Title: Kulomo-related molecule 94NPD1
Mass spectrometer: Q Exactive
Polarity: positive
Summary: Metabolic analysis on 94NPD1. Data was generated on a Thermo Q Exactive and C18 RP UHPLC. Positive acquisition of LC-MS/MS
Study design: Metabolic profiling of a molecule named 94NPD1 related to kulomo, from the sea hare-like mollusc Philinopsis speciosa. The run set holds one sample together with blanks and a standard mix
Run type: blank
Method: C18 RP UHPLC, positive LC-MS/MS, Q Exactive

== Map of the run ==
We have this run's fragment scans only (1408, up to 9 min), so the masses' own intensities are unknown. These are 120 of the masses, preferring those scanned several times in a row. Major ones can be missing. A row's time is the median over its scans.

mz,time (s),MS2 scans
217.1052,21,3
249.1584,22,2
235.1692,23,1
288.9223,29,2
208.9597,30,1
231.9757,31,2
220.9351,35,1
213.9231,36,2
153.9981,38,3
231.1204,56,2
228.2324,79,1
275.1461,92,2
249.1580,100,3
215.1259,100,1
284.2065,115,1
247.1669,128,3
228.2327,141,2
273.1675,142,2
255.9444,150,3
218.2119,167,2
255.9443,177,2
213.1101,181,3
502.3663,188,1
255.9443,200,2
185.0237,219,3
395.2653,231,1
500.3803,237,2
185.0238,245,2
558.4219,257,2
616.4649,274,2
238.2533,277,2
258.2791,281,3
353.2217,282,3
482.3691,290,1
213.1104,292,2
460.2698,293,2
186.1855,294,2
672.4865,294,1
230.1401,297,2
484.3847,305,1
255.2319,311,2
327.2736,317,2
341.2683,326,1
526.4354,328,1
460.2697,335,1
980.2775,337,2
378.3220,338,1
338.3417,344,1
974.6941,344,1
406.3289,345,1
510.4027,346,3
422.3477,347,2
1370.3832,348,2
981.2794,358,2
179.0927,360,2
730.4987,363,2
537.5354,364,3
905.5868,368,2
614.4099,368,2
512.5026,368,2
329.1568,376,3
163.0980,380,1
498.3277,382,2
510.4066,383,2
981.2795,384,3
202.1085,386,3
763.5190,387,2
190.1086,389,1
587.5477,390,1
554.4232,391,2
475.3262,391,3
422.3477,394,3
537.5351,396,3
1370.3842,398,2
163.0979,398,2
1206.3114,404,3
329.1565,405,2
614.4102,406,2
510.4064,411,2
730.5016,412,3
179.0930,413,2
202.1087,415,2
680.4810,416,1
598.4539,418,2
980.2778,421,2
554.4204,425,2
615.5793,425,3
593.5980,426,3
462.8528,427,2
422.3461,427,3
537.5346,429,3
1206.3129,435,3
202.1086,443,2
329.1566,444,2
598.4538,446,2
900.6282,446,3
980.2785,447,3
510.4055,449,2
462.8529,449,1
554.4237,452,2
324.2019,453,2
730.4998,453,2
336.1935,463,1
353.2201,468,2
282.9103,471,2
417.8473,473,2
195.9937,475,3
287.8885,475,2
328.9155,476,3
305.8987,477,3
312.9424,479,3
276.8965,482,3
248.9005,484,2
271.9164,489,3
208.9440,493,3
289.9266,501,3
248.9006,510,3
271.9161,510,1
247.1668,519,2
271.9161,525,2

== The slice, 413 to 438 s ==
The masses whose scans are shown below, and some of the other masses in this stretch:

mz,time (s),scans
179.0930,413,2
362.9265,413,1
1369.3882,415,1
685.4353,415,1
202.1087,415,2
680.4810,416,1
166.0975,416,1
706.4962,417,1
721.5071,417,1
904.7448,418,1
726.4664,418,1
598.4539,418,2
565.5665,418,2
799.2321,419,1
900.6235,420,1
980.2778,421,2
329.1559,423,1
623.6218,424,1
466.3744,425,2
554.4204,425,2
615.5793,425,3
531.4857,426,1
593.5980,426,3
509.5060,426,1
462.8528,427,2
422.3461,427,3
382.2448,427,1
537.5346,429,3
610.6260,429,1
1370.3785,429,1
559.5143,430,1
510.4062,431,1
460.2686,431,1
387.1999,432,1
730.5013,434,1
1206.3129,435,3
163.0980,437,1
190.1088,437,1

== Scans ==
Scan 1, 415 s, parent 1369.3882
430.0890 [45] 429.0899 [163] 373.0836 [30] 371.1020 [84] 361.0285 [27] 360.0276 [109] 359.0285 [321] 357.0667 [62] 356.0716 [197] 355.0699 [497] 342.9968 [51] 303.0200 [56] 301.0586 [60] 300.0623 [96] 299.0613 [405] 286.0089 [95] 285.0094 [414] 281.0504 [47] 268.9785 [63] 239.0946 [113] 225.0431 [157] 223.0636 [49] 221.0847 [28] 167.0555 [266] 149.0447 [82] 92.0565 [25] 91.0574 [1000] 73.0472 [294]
Reads as siloxane background ion.

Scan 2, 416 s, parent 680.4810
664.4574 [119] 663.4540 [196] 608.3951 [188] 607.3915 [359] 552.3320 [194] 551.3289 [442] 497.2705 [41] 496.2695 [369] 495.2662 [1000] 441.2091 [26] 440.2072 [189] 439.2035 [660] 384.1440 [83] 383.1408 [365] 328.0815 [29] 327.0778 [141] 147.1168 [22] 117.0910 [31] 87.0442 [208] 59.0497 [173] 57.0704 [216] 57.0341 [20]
Likely Tris(2,4-di-tert-butylphenyl)phosphate, CC(C)(C)c1ccc(OP(=O)(Oc2ccc(C(C)(C)C)cc2C(C)(C)C)Oc2ccc(C(C)(C)C)cc2C(C)(C)C)c(C(C)(C)C)c1 (C42H63O4P, [M+NH4]+). Class: Organic phosphoric acids and derivatives.
Chance of each structure for C42H63O4P [M+NH4]+: Tris(2,4-di-tert-butylphenyl)phosphate, CC(C)(C)c1ccc(OP(=O)(Oc2ccc(C(C)(C)C)cc2C(C)(C)C)Oc2ccc(C(C)(C)C)cc2C(C)(C)C)c(C(C)(C)C)c1 77%; other 23%
Fragment ions: 57.0704 = C4H9+; 59.0497 = C3H7O+; 383.1408 = C22H24O4P+; 439.2035 = C26H32O4P+; 495.2662 = C30H40O4P+; 551.3289 = C34H48O4P+; 607.3915 = C38H56O4P+ loss of C4H11N; 663.4540 = C42H64O4P+ loss of NH3

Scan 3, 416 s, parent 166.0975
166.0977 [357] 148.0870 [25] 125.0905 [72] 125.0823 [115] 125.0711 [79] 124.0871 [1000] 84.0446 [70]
C8H12N3O+; most likely C8H11N3O as [M+H]+. No structure assigned.
Chance of each structure for C8H11N3O [M+H]+: N-(2,5-dimethylpyrimidin-4-yl)acetamide, CC(=O)Nc1nc(C)ncc1C (in silico) 9%; CC(=O)Nc1cnc(C)nc1C (in silico) 4%; CC(=O)Nc1nc(C)cnc1C (in silico) 4%; other 83%
Fragment ions: 84.0446 = C4H6NO+ loss of C4H6N2; 124.0871 = C6H10N3+ loss of C2H2O; 125.0711 = C6H9N2O+ loss of C2H3N; 166.0977 = precursor

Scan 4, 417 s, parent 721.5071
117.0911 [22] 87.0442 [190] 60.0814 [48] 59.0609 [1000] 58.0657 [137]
Ion formula probably C44H70N2O4P+. Another ion of the same compound would help confirm this.
Fragment ions: 58.0657 = C3H8N+; 59.0609 = C2H7N2+; 60.0814 = C3H10N+

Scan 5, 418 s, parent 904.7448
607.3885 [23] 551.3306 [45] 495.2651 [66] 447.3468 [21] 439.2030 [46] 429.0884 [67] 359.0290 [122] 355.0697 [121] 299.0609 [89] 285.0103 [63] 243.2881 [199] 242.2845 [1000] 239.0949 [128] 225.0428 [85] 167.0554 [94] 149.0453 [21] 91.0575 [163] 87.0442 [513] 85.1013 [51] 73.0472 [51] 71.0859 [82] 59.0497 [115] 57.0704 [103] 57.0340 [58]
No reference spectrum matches. Formula: undetermined. By mass alone: 87.0442 C4H7O2+, 85.1013 C6H13+, 71.0859 C5H11+, 59.0497 C3H7O+, 57.0704 C4H9+, 57.0340 C3H5O+.

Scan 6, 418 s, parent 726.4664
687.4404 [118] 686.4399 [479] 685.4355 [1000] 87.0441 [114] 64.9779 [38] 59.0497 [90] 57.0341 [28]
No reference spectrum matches. Ranked ion formulas (unconfirmed): C35H68NO14+ 0.57. Under C35H68NO14+: assigned ions: 685.4355 C33H65O14+, 87.0441 C4H7O2+, 59.0497 C3H7O+.

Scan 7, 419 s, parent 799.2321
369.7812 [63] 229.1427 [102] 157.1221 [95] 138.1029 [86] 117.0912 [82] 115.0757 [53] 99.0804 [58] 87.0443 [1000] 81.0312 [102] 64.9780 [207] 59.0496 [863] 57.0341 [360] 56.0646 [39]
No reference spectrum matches. Formula: undetermined. By mass alone: 87.0443 C4H7O2+, 59.0496 C3H7O+, 57.0341 C3H5O+.

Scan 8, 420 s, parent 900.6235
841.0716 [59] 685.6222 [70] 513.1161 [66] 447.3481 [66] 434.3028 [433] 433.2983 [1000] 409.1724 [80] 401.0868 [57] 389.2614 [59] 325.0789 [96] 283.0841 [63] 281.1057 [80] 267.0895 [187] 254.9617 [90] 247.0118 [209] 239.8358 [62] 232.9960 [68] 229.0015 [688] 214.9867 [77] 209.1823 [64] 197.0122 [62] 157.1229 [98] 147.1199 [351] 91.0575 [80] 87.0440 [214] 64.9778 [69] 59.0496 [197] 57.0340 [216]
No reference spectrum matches. Formula: undetermined. By mass alone: 87.0440 C4H7O2+, 59.0496 C3H7O+, 57.0340 C3H5O+.

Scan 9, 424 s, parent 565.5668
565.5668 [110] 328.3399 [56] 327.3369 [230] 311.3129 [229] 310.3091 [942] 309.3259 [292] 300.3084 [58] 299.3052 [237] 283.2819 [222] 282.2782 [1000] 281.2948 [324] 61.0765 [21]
Likely N-[2-(hexadecanoylamino)ethyl]octadecanamide, CCCCCCCCCCCCCCCCCC(=O)NCCNC(=O)CCCCCCCCCCCCCCC or a close isomer (C36H72N2O2, [M+H]+).
Fragment ions: 281.2948 = C18H37N2+; 282.2782 = C18H36NO+; 299.3052 = C18H39N2O+; 309.3259 = C20H41N2+; 310.3091 = C20H40NO+; 327.3369 = C20H43N2O+; 565.5668 = precursor

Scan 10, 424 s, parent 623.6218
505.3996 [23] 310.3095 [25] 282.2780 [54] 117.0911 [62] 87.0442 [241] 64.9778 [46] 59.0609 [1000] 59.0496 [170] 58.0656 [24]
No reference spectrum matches. Formula: undetermined. By mass alone: 87.0442 C4H7O2+, 59.0609 C2H7N2+, 59.0496 C3H7O+.

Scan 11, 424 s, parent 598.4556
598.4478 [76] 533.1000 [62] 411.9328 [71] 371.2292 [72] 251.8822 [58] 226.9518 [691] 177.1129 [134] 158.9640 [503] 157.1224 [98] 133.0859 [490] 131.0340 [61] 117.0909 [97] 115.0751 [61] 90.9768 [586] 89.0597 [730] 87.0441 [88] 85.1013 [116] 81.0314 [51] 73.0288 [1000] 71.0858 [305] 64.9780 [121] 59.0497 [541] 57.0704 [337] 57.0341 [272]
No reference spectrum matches. Formula: undetermined. By mass alone: 89.0597 C4H9O2+, 87.0441 C4H7O2+, 85.1013 C6H13+, 73.0288 C3H5O2+, 71.0858 C5H11+, 59.0497 C3H7O+, 57.0704 C4H9+, 57.0341 C3H5O+. Commonly read as 89.0597 (polyethylene glycol unit), though other structures fit.

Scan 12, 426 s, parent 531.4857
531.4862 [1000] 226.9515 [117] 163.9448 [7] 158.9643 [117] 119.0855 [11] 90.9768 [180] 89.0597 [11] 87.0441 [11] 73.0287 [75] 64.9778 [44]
The ion is C32H64N2NaO2+. Another ion of the same compound would help confirm this.

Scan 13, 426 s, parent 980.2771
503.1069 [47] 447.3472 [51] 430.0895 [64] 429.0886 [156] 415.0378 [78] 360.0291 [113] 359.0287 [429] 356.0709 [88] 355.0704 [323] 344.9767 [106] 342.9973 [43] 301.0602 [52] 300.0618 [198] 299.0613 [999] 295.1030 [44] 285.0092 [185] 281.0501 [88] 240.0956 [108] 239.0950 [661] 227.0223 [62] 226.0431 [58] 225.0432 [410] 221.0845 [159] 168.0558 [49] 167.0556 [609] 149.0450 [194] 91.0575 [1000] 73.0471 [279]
Reads as siloxane background ion.

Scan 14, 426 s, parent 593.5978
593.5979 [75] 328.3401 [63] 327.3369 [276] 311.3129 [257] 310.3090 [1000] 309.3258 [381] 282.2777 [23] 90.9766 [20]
Likely CCCCCCCCCCCCCCCCCC(=O)NCCNC(=O)CCCCCCCCCCCCCCCCC or a close isomer (C38H76N2O2, [M+H]+). Class: Fatty Acyls.
Fragment ions: 309.3258 = C20H41N2+; 310.3090 = C20H40NO+; 327.3369 = C20H43N2O+; 593.5979 = precursor

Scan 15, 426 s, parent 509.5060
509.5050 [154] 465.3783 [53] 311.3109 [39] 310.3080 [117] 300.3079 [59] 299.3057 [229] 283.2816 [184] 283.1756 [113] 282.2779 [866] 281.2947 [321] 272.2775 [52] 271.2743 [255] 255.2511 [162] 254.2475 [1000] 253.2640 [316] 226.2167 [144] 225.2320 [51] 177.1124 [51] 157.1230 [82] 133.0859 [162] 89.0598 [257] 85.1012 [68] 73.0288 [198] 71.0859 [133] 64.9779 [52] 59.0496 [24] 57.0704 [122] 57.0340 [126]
Likely N-[2-(tetradecanoylamino)ethyl]hexadecanamide, CCCCCCCCCCCCCCCC(=O)NCCNC(=O)CCCCCCCCCCCCC or a close isomer (C32H64N2O2, [M+H]+).
Fragment ions: 57.0340 = C3H5O+; 57.0704 = C4H9+; 71.0859 = C5H11+; 73.0288 = C3H5O2+; 85.1012 = C6H13+; 157.1230 = C9H17O2+; 225.2320 = C14H29N2+; 226.2167 = C14H28NO+; 253.2640 = C16H33N2+; 254.2475 = C16H32NO+; 271.2743 = C16H35N2O+; 281.2947 = C18H37N2+; 282.2779 = C18H36NO+; 299.3057 = C18H39N2O+; 310.3080 = C20H40NO+; 509.5050 = precursor

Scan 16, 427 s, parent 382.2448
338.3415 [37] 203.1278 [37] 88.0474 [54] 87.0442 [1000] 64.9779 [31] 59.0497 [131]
C17H36NO8+; most likely C17H32O8 as [M+NH4]+. No structure assigned.
Fragment ions: 59.0497 = C3H7O+; 87.0442 = C4H7O2+

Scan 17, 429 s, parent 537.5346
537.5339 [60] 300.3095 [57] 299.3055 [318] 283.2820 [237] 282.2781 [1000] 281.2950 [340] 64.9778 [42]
[M+H]+ of C34H68N2O2; a weak lead is N-[2-(hexadecanoylamino)ethyl]hexadecanamide, CCCCCCCCCCCCCCCC(=O)NCCNC(=O)CCCCCCCCCCCCCCC or something close to it.
Fragment ions: 281.2950 = C18H37N2+; 282.2781 = C18H36NO+; 299.3055 = C18H39N2O+; 537.5339 = precursor

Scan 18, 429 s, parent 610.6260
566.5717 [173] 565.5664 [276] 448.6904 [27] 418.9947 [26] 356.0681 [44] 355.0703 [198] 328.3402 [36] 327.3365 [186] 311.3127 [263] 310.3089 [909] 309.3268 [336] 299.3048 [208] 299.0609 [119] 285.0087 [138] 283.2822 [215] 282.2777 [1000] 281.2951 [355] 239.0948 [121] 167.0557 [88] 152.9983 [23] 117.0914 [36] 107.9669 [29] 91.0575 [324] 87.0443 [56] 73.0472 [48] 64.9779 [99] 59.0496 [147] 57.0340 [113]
Elutes with scan 14, and together they fit one molecule, C38H76N2O2, as [M+H]+ there and [M+NH4]+ here. That would make the ion C38H80N3O2+.
Fragment ions: 57.0340 = C3H5O+; 59.0496 = C3H7O+; 87.0443 = C4H7O2+; 281.2951 = C18H37N2+; 282.2777 = C18H36NO+; 299.3048 = C18H39N2O+; 309.3268 = C20H41N2+; 310.3089 = C20H40NO+; 327.3365 = C20H43N2O+; 565.5664 = C36H73N2O2+ loss of C2H7N

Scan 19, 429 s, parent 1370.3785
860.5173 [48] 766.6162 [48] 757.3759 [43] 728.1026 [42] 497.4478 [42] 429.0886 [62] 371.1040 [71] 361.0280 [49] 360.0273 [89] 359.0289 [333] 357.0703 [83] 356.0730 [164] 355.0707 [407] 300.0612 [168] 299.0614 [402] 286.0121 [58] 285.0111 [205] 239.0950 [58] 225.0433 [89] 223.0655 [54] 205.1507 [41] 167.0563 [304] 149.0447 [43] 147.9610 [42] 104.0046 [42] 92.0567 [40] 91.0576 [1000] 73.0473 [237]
Reads as siloxane background ion.

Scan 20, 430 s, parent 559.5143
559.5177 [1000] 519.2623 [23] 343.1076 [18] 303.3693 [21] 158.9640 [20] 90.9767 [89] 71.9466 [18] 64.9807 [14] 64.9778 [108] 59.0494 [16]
Appears at about the same time as scan 17, and the two masses fit one molecule, C34H68N2O2, as [M+H]+ there and [M+Na]+ here. That would make the ion C34H68N2NaO2+.

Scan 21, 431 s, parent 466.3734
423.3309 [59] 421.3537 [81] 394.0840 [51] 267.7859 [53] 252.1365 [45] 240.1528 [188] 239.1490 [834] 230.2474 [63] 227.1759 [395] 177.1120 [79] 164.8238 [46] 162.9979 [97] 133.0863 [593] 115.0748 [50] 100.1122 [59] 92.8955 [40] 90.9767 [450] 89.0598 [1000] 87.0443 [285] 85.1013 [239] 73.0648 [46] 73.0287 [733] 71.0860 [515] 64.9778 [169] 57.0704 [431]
C24H52NO7+; most likely C24H48O7 as [M+NH4]+. No structure assigned. Class: Carboxylic acids and derivatives.
Chance of each structure for C24H48O7 [M+NH4]+: CCCCCCCCCCCCCC(=O)OCCOCCOCCOCCOCCO 7%; CCCCCCCCCCCCCOCCOCCOCCOCCOCCOC=O (in silico) 7%; CCCCCCCCCCCCOCCOCCOCCOCCOCCOC(C)=O 4%; other 82%
Fragment ions: 57.0704 = C4H9+; 71.0860 = C5H11+; 73.0287 = C3H5O2+; 73.0648 = C4H9O+; 85.1013 = C6H13+; 87.0443 = C4H7O2+; 115.0748 = C6H11O2+; 230.2474 = C14H32NO+; 239.1490 = C10H23O6+; 421.3537 = C23H49O6+ loss of CH3NO; 423.3309 = C22H47O7+ loss of C2H5N

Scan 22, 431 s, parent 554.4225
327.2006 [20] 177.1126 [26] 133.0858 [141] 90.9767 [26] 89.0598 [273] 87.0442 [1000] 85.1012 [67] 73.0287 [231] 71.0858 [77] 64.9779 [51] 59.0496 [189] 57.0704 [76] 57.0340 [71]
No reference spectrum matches. Ranked ion formulas (unconfirmed): C28H61NO7P+ 0.11. By mass alone: 89.0598 C4H9O2+, 87.0442 C4H7O2+, 85.1012 C6H13+, 73.0287 C3H5O2+, 71.0858 C5H11+, 59.0496 C3H7O+, 57.0704 C4H9+, 57.0340 C3H5O+. Commonly read as 89.0598 (polyethylene glycol unit), though other structures fit.

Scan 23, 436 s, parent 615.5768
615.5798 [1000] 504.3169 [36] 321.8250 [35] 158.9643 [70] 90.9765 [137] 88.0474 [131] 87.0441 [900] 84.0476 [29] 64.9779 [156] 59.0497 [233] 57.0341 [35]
Comes out with scan 14, and together they fit one molecule, C38H76N2O2, as [M+H]+ there and [M+Na]+ here. Likely CCCCCCCCCCCCCCCCCC(=O)NCCNC(=O)CCCCCCCCCCCCCCCCC or a close isomer (C38H76N2O2, [M+Na]+). Another ion of the same compound would help confirm this.
Fragment ions: 59.0497 = C3H7O+; 87.0441 = C4H7O2+; 615.5798 = precursor

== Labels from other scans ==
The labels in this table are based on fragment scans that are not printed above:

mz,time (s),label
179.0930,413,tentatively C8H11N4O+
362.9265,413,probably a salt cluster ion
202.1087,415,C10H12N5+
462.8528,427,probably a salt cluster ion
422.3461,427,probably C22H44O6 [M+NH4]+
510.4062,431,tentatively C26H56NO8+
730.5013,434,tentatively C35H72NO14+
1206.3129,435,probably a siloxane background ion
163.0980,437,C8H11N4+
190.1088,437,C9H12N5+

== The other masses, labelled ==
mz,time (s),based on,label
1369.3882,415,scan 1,probably a siloxane background ion
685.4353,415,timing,"probably [M+Na]+ of the molecule that gives 680.4810 (likely Tris(2,4-di-tert-butylphenyl)phosphate), usually a lab contaminant"
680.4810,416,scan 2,"likely Tris(2,4-di-tert-butylphenyl)phosphate, C42H63O4P [M+NH4]+, usually a lab contaminant"
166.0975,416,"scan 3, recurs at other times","probably C8H11N3O [M+H]+ (perhaps background, or a peak's tail)"
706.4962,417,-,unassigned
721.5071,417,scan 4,tentatively C44H70N2O4P+
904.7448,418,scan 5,unassigned
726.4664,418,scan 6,unassigned
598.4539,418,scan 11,unassigned
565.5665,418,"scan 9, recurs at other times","likely N-[2-(hexadecanoylamino)ethyl]octadecanamide or an isomer, C36H72N2O2 [M+H]+, usually a lab contaminant (perhaps background, or a peak's tail)"
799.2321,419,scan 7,unassigned
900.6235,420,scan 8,unassigned
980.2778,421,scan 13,probably a siloxane background ion
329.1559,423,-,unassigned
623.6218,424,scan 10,unassigned
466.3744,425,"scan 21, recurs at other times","probably C24H48O7 [M+NH4]+ (perhaps background, or a peak's tail)"
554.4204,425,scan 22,unassigned
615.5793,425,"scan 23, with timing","probably [M+Na]+ of the molecule that gives 593.5980 (C38H76N2O2), usually a lab contaminant"
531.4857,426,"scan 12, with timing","probably [M+Na]+ of the molecule that gives 509.5060 (C32H64N2O2), usually a lab contaminant"
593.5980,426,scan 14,"likely CCCCCCCCCCCCCCCCCC(=O)NCCNC(=O)CCCCCCCCCCCCCCCCC or an isomer, C38H76N2O2 [M+H]+, usually a lab contaminant"
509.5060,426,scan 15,"likely N-[2-(tetradecanoylamino)ethyl]hexadecanamide or an isomer, C32H64N2O2 [M+H]+, usually a lab contaminant"
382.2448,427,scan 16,probably C17H32O8 [M+NH4]+
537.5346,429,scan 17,"tentatively N-[2-(hexadecanoylamino)ethyl]hexadecanamide or an isomer, C34H68N2O2 [M+H]+, usually a lab contaminant"
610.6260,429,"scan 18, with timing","probably [M+NH4]+ of the molecule that gives 593.5980 (C38H76N2O2), usually a lab contaminant"
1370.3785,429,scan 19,probably a siloxane background ion
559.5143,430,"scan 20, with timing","probably [M+Na]+ of the molecule that gives 537.5346 (tentatively N-[2-(hexadecanoylamino)ethyl]hexadecanamide or an isomer), usually a lab contaminant"
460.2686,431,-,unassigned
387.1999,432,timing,probably [M+Na]+ of the molecule that gives 382.2448 (C17H32O8)

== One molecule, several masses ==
- At 416 s, 2 masses probably come from one molecule, likely Tris(2,4-di-tert-butylphenyl)phosphate (C42H63O4P), usually a lab contaminant: 680.4810 [M+NH4]+ and 685.4353 [M+Na]+.
- At 426 s, 3 masses probably come from one molecule, likely CCCCCCCCCCCCCCCCCC(=O)NCCNC(=O)CCCCCCCCCCCCCCCCC or an isomer (C38H76N2O2), usually a lab contaminant: 593.5980 [M+H]+, 615.5793 [M+Na]+ and 610.6260 [M+NH4]+.
- At 426 s, 2 masses probably come from one molecule, likely N-[2-(tetradecanoylamino)ethyl]hexadecanamide or an isomer (C32H64N2O2), usually a lab contaminant: 509.5060 [M+H]+ and 531.4857 [M+Na]+.
- At 427 s, 2 masses probably come from one molecule, C17H32O8: 382.2448 [M+NH4]+ and 387.1999 [M+Na]+.
- At 429 s, 2 masses probably come from one molecule, tentatively N-[2-(hexadecanoylamino)ethyl]hexadecanamide or an isomer (C34H68N2O2), usually a lab contaminant: 537.5346 [M+H]+ and 559.5143 [M+Na]+.